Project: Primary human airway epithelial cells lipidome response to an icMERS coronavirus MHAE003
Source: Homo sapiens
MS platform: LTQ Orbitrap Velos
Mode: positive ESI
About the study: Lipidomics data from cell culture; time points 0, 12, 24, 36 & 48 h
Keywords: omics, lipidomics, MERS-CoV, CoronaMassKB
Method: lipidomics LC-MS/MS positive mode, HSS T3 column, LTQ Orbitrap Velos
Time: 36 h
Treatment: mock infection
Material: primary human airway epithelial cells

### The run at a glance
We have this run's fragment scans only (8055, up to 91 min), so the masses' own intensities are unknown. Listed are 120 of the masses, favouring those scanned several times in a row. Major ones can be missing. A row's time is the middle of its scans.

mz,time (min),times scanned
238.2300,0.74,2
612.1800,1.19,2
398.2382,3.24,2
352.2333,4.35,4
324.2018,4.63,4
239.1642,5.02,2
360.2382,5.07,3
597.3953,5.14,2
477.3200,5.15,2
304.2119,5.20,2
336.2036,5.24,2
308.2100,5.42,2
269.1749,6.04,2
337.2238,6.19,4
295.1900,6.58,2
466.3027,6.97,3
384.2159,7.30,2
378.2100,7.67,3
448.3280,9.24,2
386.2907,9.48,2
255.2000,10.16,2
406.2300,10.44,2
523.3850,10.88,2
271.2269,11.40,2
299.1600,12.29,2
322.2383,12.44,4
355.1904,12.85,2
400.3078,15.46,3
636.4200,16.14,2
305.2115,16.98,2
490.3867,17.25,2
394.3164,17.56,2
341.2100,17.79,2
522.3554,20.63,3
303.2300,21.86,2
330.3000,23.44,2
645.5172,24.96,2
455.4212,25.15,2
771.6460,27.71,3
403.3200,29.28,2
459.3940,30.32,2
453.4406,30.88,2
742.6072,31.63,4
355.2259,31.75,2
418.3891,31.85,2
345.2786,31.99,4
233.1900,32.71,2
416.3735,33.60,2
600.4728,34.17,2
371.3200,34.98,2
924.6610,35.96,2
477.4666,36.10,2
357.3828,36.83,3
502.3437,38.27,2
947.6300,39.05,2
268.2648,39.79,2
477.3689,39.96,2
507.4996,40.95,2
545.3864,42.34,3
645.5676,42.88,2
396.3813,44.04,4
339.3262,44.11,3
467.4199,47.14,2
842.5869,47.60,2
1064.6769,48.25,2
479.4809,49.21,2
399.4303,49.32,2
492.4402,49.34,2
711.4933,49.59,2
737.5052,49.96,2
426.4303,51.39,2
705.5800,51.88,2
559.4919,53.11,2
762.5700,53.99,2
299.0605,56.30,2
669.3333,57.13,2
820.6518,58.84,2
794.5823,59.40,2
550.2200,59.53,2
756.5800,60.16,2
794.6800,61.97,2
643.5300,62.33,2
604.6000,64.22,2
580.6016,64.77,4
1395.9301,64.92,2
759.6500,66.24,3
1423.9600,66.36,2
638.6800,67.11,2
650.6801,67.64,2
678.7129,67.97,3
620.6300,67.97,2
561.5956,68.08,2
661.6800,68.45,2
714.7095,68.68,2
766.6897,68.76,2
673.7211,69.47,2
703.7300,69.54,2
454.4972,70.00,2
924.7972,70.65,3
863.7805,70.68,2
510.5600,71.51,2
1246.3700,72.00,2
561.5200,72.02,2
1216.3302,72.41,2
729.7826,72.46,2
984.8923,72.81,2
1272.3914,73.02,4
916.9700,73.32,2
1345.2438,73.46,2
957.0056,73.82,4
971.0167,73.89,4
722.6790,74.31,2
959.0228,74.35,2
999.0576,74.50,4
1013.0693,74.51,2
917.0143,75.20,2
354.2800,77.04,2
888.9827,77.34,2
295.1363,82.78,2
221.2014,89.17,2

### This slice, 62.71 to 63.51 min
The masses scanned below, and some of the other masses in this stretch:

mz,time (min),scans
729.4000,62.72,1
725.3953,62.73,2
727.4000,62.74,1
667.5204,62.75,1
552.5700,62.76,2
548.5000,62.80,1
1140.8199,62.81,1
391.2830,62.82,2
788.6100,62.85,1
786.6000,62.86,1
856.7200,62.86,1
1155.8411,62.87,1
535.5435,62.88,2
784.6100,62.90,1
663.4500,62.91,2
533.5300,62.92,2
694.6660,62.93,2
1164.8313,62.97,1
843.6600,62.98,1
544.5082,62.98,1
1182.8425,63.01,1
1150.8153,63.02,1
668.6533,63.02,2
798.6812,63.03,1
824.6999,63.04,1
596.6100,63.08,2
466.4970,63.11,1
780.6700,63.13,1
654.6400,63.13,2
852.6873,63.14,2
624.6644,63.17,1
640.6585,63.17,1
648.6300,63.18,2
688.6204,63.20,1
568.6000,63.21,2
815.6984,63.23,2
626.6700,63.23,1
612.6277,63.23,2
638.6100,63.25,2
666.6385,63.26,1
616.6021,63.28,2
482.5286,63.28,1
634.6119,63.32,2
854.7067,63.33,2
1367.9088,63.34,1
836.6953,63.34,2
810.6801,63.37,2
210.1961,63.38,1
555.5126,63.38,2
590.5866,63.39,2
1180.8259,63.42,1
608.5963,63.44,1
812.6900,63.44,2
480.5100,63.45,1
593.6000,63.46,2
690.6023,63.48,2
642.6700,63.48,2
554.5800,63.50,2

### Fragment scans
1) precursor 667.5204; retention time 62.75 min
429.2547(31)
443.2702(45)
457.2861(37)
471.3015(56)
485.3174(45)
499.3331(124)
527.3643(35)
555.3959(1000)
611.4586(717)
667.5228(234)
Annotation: Best ion formula, uncertain: C43H72O3P+.
Peak assignments: m/z 667.5228 precursor; m/z 611.4586 C39H64O3P+ loss of C4H8; m/z 555.3959 C35H56O3P+ loss of C8H16; m/z 499.3331 C31H48O3P+ loss of C12H24; m/z 485.3174 C30H46O3P+ loss of C13H26; m/z 471.3015 C29H44O3P+ loss of C14H28; m/z 443.2702 C27H40O3P+

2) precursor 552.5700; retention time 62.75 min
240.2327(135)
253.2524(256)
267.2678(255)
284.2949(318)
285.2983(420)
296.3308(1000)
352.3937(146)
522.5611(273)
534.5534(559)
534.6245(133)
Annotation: Likely formula C36H73NO2 ([M+H]+, ion C36H74NO2+).
Possible structures for C36H73NO2 [M+H]+ (probability): N-(1-hydroxyoctadecan-2-yl)octadecanamide, CCCCCCCCCCCCCCCCCC(=O)NC(CO)CCCCCCCCCCCCCCCC 8%; CCCCCCCCCCCCCCCCCCNC(CO)C(=O)CCCCCCCCCCCCCCC (in silico) 6%; other 86%
Peak assignments: m/z 522.5611 C35H72NO+ loss of CH2O; m/z 352.3937 C24H50N+; m/z 296.3308 C20H42N+; m/z 284.2949 C18H38NO+; m/z 267.2678 C18H35O+; m/z 253.2524 C17H33O+; m/z 240.2327 C15H30NO+

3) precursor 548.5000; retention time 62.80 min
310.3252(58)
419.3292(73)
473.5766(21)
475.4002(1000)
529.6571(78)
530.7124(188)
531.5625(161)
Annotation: Best ion formula, uncertain: C35H66NO3+. A better scan would help confirm this.

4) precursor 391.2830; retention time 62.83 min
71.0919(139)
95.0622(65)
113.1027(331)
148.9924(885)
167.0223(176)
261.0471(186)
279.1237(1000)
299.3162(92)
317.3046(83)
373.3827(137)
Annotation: Composition C24H39O4+; not identified further. A better scan would help confirm this. Much of the strong signal is not assigned to this ion.

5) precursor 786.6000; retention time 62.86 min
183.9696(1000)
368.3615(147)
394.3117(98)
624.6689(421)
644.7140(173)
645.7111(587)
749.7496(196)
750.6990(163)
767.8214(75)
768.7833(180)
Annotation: Best ion formula, uncertain: C44H85NO8P+. Much of the strong signal is not assigned to this ion.

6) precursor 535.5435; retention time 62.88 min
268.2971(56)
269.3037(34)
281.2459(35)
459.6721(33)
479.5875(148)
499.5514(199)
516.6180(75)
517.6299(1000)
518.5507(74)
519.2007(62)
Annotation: Best ion formula, uncertain: C36H71O2+. Another ion of the same compound would help confirm this.

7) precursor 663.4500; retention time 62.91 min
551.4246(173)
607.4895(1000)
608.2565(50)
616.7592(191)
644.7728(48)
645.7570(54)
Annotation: Composition C42H64O4P+; not identified further. A better scan would help confirm this. Much of the strong signal is not assigned to this ion.

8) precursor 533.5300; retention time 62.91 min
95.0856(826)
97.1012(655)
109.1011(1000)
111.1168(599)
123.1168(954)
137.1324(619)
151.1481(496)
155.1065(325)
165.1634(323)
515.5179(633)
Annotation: Likely formula C36H68O2 ([M+H]+, ion C36H69O2+).
Peak assignments: m/z 515.5179 C36H67O+ loss of H2O; m/z 165.1634 C12H21+; m/z 155.1065 C9H15O2+; m/z 151.1481 C11H19+; m/z 137.1324 C10H17+; m/z 123.1168 C9H15+; m/z 111.1168 C8H15+; m/z 109.1011 C8H13+; m/z 97.1012 C7H13+; m/z 95.0856 C7H11+

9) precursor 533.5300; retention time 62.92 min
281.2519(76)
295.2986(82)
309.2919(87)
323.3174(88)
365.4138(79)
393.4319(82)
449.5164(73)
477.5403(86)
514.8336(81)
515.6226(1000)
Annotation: Composition C36H69O2+; not identified further. A better scan would help confirm this.

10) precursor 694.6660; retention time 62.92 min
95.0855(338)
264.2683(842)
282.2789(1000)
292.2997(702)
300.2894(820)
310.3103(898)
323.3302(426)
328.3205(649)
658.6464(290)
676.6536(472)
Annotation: Likely formula C44H87NO4 ([M+H]+, ion C44H88NO4+). Class: Sphingolipids.
Peak assignments: m/z 658.6464 C44H84NO2+ loss of 2 H2O; m/z 328.3205 C20H42NO2+; m/z 323.3302 C22H43O+; m/z 310.3103 C20H40NO+; m/z 300.2894 C18H38NO2+; m/z 292.2997 C20H38N+; m/z 282.2789 C18H36NO+; m/z 264.2683 C18H34N+; m/z 95.0855 C7H11+

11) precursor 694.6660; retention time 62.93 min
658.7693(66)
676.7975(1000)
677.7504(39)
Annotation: Best ion formula, uncertain: C44H88NO4+. A better scan would help confirm this. Much of the strong signal is not assigned to this ion.

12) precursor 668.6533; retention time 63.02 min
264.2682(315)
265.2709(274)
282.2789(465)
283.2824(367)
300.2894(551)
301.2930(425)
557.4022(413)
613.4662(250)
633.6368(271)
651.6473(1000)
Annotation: Composition C42H86NO4+; not identified further.

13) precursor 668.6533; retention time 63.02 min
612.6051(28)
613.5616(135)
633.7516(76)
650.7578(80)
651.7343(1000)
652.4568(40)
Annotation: Composition C42H86NO4+; not identified further. A better scan would help confirm this. Much of the strong signal is not assigned to this ion.

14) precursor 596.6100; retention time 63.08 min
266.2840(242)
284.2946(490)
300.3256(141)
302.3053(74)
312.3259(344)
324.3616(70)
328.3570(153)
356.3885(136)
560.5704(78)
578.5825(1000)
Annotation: Not annotated.

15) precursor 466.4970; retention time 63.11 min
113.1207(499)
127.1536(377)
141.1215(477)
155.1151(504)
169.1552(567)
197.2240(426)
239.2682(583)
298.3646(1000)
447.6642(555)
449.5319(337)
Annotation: Composition C31H64NO+; not identified further. A better scan would help confirm this. Much of the strong signal is not assigned to this ion.

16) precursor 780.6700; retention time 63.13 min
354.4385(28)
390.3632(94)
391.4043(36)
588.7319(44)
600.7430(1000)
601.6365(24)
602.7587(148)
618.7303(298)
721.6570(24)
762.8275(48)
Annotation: Composition C47H90NO7+; not identified further. A better scan would help confirm this. Much of the strong signal is not assigned to this ion.

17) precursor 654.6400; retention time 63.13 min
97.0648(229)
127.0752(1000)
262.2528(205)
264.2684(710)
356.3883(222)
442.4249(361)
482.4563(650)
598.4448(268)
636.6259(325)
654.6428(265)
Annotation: Tentatively the lipid Cer 41:0;O3 (C41H83NO4, [M+H]+).
Peak assignments: m/z 654.6428 precursor; m/z 636.6259 C41H82NO3+ loss of H2O; m/z 482.4563 C30H60NO3+ loss of C11H24O; m/z 442.4249 C27H56NO3+; m/z 356.3883 C23H50NO+; m/z 264.2684 C18H34N+; m/z 262.2528 C18H32N+; m/z 127.0752 C7H11O2+; m/z 97.0648 C6H9O+

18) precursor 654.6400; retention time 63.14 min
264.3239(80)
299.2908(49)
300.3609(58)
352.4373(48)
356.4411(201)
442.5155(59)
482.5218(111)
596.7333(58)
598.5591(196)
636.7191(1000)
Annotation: Best ion formula, uncertain: C41H84NO4+. A better scan would help confirm this. Much of the strong signal is not assigned to this ion.

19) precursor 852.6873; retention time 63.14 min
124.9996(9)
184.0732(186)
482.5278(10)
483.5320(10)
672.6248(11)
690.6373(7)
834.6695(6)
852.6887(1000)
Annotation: [M+H]+ of PC O-42:4, C50H94NO7P (rule-based lipid annotation).
Peak assignments: m/z 852.6887 precursor; m/z 482.5278 C32H68NO+; m/z 184.0732 C5H15NO4P+; m/z 124.9996 C2H6O4P+

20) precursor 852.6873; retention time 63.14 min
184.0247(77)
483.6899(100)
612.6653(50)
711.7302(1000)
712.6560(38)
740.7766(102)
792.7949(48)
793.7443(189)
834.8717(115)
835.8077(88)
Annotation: Best ion formula, uncertain: C50H95NO7P+. A better scan would help confirm this.

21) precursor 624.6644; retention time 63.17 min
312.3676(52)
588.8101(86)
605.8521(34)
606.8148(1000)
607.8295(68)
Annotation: Best ion formula, uncertain: C41H86NO2+. A better scan would help confirm this.

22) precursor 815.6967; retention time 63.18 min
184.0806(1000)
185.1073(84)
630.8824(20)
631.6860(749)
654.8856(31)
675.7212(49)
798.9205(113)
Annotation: Best ion formula, uncertain: C47H96N2O6P+.

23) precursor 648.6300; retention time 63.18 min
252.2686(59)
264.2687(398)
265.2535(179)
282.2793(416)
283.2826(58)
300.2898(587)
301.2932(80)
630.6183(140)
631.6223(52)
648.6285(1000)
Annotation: Fragments are those of a ceramide. Mass fits Cer 18:1;O2/24:1, C42H81NO3, as [M+H]+.
Peak assignments: m/z 648.6285 precursor; m/z 630.6183 C42H80NO2+ loss of H2O; m/z 300.2898 C18H38NO2+; m/z 282.2793 C18H36NO+; m/z 265.2535 C18H33O+; m/z 264.2687 C18H34N+; m/z 252.2686 C17H34N+

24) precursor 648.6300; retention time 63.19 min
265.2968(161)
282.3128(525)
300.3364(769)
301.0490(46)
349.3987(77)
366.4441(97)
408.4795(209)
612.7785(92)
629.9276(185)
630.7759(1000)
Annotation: Composition C42H82NO3+; not identified further. A better scan would help confirm this.

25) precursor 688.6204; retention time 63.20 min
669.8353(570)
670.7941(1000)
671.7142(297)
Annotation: Composition C42H83NNaO4+; not identified further. Another ion of the same compound would help confirm this.

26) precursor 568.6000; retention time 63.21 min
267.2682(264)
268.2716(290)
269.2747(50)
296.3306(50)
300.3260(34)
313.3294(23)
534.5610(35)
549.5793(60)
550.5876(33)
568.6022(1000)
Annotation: Reads as inorganic or metal-containing ion. A better scan would help confirm this.

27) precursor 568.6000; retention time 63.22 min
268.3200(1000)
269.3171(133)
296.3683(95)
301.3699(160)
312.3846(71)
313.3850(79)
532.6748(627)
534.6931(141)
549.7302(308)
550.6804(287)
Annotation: Reads as inorganic or metal-containing ion. A better scan would help confirm this.

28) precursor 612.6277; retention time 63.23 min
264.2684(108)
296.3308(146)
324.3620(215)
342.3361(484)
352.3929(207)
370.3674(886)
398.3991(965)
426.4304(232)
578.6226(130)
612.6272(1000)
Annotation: Best ion formula, uncertain: C39H82NO3+.
Peak assignments: m/z 612.6272 precursor; m/z 426.4304 C27H56NO2+ loss of C12H26O; m/z 398.3991 C25H52NO2+; m/z 370.3674 C23H48NO2+; m/z 352.3929 C24H50N+; m/z 342.3361 C21H44NO2+; m/z 324.3620 C22H46N+; m/z 296.3308 C20H42N+; m/z 264.2684 C18H34N+

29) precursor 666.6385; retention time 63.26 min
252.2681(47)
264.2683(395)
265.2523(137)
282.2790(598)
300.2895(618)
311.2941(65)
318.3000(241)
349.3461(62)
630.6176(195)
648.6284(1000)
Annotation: Likely formula C42H83NO4 ([M+H]+, ion C42H84NO4+). Class: Sphingolipids.
Peak assignments: m/z 648.6284 C42H82NO3+ loss of H2O; m/z 630.6176 C42H80NO2+ loss of 2 H2O; m/z 349.3461 C24H45O+; m/z 318.3000 C18H40NO3+; m/z 311.2941 C20H39O2+; m/z 300.2895 C18H38NO2+; m/z 282.2790 C18H36NO+; m/z 265.2523 C18H33O+; m/z 264.2683 C18H34N+; m/z 252.2681 C17H34N+

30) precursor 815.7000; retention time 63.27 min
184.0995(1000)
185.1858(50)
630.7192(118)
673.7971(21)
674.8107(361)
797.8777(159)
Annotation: Tentatively the lipid SM 42:1;O2 (C47H95N2O6P, [M+H]+). A better scan would help confirm this.
Peak assignments: m/z 184.0995 C12H12N2+•

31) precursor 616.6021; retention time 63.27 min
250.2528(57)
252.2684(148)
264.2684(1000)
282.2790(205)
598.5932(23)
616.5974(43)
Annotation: Composition C41H78NO2+; not identified further. Class: Sphingolipids.
Peak assignments: m/z 616.5974 precursor; m/z 282.2790 C18H36NO+; m/z 264.2684 C18H34N+; m/z 252.2684 C17H34N+; m/z 250.2528 C17H32N+

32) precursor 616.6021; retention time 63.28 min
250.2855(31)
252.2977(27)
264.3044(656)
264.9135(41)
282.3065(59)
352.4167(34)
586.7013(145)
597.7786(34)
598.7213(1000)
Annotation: Composition C41H78NO2+; not identified further. A better scan would help confirm this. Much of the strong signal is not assigned to this ion.

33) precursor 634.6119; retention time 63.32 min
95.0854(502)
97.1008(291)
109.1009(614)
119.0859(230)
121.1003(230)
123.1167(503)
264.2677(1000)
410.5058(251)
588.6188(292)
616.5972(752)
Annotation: Likely the lipid Cer 41:2;O2 (C41H79NO3, [M+H]+).
Peak assignments: m/z 264.2677 C18H34N+; m/z 123.1167 C9H15+; m/z 121.1003 C9H13+; m/z 119.0859 C9H11+; m/z 109.1009 C8H13+; m/z 97.1008 C7H13+; m/z 95.0854 C7H11+

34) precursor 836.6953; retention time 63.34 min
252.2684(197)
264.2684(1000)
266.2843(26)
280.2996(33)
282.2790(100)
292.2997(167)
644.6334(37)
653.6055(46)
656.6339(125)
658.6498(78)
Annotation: Fragments are those of a hexosylceramide. Mass fits HexCer 18:1;O2/26:2, C50H93NO8, as [M+H]+.
Peak assignments: m/z 658.6498 C44H84NO2+ loss of C6H10O6; m/z 656.6339 C44H82NO2+ loss of C6H12O6; m/z 653.6055 C41H81O5+ loss of C9H13NO3; m/z 292.2997 C20H38N+; m/z 282.2790 C18H36NO+; m/z 264.2684 C18H34N+; m/z 252.2684 C17H34N+

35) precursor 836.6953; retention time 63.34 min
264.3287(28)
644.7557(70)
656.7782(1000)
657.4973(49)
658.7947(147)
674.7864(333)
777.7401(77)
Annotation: Best ion formula, uncertain: C50H94NO8+. A better scan would help confirm this. Much of the strong signal is not assigned to this ion.

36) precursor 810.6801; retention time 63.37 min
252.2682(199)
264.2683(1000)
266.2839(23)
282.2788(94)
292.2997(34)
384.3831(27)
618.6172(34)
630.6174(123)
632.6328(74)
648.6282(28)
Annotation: [M+H]+ of HexCer 18:1;O2/24:1, C48H91NO8 (rule-based lipid annotation).
Peak assignments: m/z 632.6328 C42H82NO2+ loss of C6H10O6; m/z 630.6174 C42H80NO2+ loss of C6H12O6; m/z 282.2788 C18H36NO+; m/z 264.2683 C18H34N+; m/z 252.2682 C17H34N+

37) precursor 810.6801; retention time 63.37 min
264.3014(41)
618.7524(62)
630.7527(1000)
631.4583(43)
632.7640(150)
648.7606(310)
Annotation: Composition C48H92NO8+; not identified further. A better scan would help confirm this. Much of the strong signal is not assigned to this ion.

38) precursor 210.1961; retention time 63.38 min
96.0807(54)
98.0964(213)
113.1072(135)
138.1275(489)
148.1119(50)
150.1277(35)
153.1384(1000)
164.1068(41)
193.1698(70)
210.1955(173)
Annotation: Likely formula C12H23N3 ([M+H]+, ion C12H24N3+).
Peak assignments: m/z 210.1955 precursor; m/z 193.1698 C12H21N2+ loss of NH3; m/z 153.1384 C9H17N2+ loss of C3H7N; m/z 138.1275 C9H16N+ loss of C3H8N2; m/z 113.1072 C6H13N2+ loss of C6H11N; m/z 98.0964 C6H12N+ loss of C6H12N2; m/z 96.0807 C6H10N+ loss of C6H14N2

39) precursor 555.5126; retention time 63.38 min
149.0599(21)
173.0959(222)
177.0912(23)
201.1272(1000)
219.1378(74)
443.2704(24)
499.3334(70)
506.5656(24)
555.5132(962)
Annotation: Tentative formulas, best first: C38H67O2+ 0.85. If C38H67O2+: assigned product ions: 219.1378 C14H19O2+, 201.1272 C14H17O+, 173.0959 C12H13O+.

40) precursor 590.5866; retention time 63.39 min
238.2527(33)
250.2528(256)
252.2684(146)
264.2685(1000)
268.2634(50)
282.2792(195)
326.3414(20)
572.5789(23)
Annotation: The fragments point to ceramide: Cer 18:1;O2/21:0, C39H77NO3, [M+H-H2O]+.
Peak assignments: m/z 282.2792 C18H36NO+; m/z 268.2634 C17H34NO+; m/z 264.2685 C18H34N+; m/z 252.2684 C17H34N+; m/z 250.2528 C17H32N+

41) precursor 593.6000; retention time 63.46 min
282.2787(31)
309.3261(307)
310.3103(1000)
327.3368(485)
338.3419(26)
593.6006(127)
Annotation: [M+H]+ of C38H76N2O2; probably CCCCCCCCCCCCCCCCCC(=O)NCCNC(=O)CCCCCCCCCCCCCCCCC or a near isomer. Class: Fatty Acyls.
Peak assignments: m/z 593.6006 precursor; m/z 327.3368 C20H43N2O+; m/z 310.3103 C20H40NO+; m/z 309.3261 C20H41N2+

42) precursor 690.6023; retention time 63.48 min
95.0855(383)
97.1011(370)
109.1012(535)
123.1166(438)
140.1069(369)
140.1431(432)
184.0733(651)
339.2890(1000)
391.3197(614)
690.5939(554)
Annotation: Precursor ion composition C43H80NO5+; no structure assigned.
Peak assignments: m/z 391.3197 C25H43O3+; m/z 339.2890 C21H39O3+; m/z 123.1166 C9H15+; m/z 109.1012 C8H13+; m/z 97.1011 C7H13+; m/z 95.0855 C7H11+

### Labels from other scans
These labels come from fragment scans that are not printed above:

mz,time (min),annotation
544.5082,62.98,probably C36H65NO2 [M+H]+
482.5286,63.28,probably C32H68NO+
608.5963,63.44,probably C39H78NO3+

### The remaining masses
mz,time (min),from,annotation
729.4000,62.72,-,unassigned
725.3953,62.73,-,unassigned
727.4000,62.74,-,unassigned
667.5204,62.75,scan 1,tentatively C43H72O3P+
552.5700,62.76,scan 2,probably C36H73NO2 [M+H]+
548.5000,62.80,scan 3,tentatively C35H66NO3+
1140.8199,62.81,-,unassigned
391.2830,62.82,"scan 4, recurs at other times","probably C24H39O4+ (the spectrum may be mixed) (perhaps background, or a peak's tail)"
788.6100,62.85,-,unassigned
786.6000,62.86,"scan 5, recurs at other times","tentatively C44H85NO8P+ (the spectrum may be mixed) (perhaps background, or a peak's tail)"
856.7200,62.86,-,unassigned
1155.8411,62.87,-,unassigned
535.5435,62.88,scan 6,tentatively C36H71O2+
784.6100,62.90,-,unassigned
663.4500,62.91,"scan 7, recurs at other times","probably C42H64O4P+ (the spectrum may be mixed) (perhaps background, or a peak's tail)"
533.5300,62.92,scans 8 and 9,probably C36H68O2 [M+H]+
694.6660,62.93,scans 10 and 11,probably C44H87NO4 [M+H]+
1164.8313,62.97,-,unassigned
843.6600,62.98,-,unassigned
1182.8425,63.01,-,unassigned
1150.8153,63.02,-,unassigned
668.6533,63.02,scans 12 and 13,probably C42H86NO4+
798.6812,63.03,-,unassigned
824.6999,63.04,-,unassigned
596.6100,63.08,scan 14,unassigned
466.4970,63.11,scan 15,probably C31H64NO+ (the spectrum may be mixed)
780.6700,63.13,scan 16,probably C47H90NO7+ (the spectrum may be mixed)
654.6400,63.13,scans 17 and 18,"tentatively Cer 41:0;O3, C41H83NO4 [M+H]+"
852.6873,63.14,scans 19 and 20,"PC O-42:4, C50H94NO7P [M+H]+"
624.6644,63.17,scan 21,tentatively C41H86NO2+
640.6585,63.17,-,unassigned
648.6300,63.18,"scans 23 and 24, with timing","Cer 18:1;O2/24:1, C42H81NO3 [M+H]+, though it may just be [M+H-H2O]+ of the molecule that gives 666.6385 (C42H83NO4)"
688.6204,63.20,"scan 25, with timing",probably [M+Na]+ of the molecule that gives 666.6385 (C42H83NO4)
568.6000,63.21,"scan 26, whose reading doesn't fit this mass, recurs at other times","unassigned (perhaps background, or a peak's tail)"
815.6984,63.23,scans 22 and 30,"tentatively SM 42:1;O2, C47H95N2O6P [M+H]+"
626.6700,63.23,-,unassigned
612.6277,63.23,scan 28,tentatively C39H82NO3+
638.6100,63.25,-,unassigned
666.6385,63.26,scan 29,probably C42H83NO4 [M+H]+
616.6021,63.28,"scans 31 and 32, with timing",probably [M+H-H2O]+ of the molecule that gives 634.6119 (likely Cer 41:2;O2)
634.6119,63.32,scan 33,"likely Cer 41:2;O2, C41H79NO3 [M+H]+"
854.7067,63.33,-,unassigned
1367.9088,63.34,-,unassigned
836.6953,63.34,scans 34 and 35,"HexCer 18:1;O2/26:2, C50H93NO8 [M+H]+"
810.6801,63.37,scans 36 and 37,"HexCer 18:1;O2/24:1, C48H91NO8 [M+H]+"
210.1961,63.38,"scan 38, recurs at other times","probably C12H23N3 [M+H]+ (perhaps background, or a peak's tail)"
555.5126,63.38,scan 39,unassigned
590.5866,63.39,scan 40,"Cer 18:1;O2/21:0, C39H77NO3 [M+H-H2O]+"
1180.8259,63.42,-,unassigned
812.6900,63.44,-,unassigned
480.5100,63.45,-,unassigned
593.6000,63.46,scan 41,"likely CCCCCCCCCCCCCCCCCC(=O)NCCNC(=O)CCCCCCCCCCCCCCCCC or an isomer, C38H76N2O2 [M+H]+, usually a lab contaminant"
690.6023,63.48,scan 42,C43H80NO5+
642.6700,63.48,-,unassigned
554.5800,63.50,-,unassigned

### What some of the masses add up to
- At 63.26 min, 2 masses probably come from one molecule, C42H83NO4: 666.6385 [M+H]+ and 688.6204 [M+Na]+.
- At 63.32 min, 2 masses probably come from one molecule, likely Cer 41:2;O2 (C41H79NO3): 634.6119 [M+H]+ and 616.6021 [M+H-H2O]+.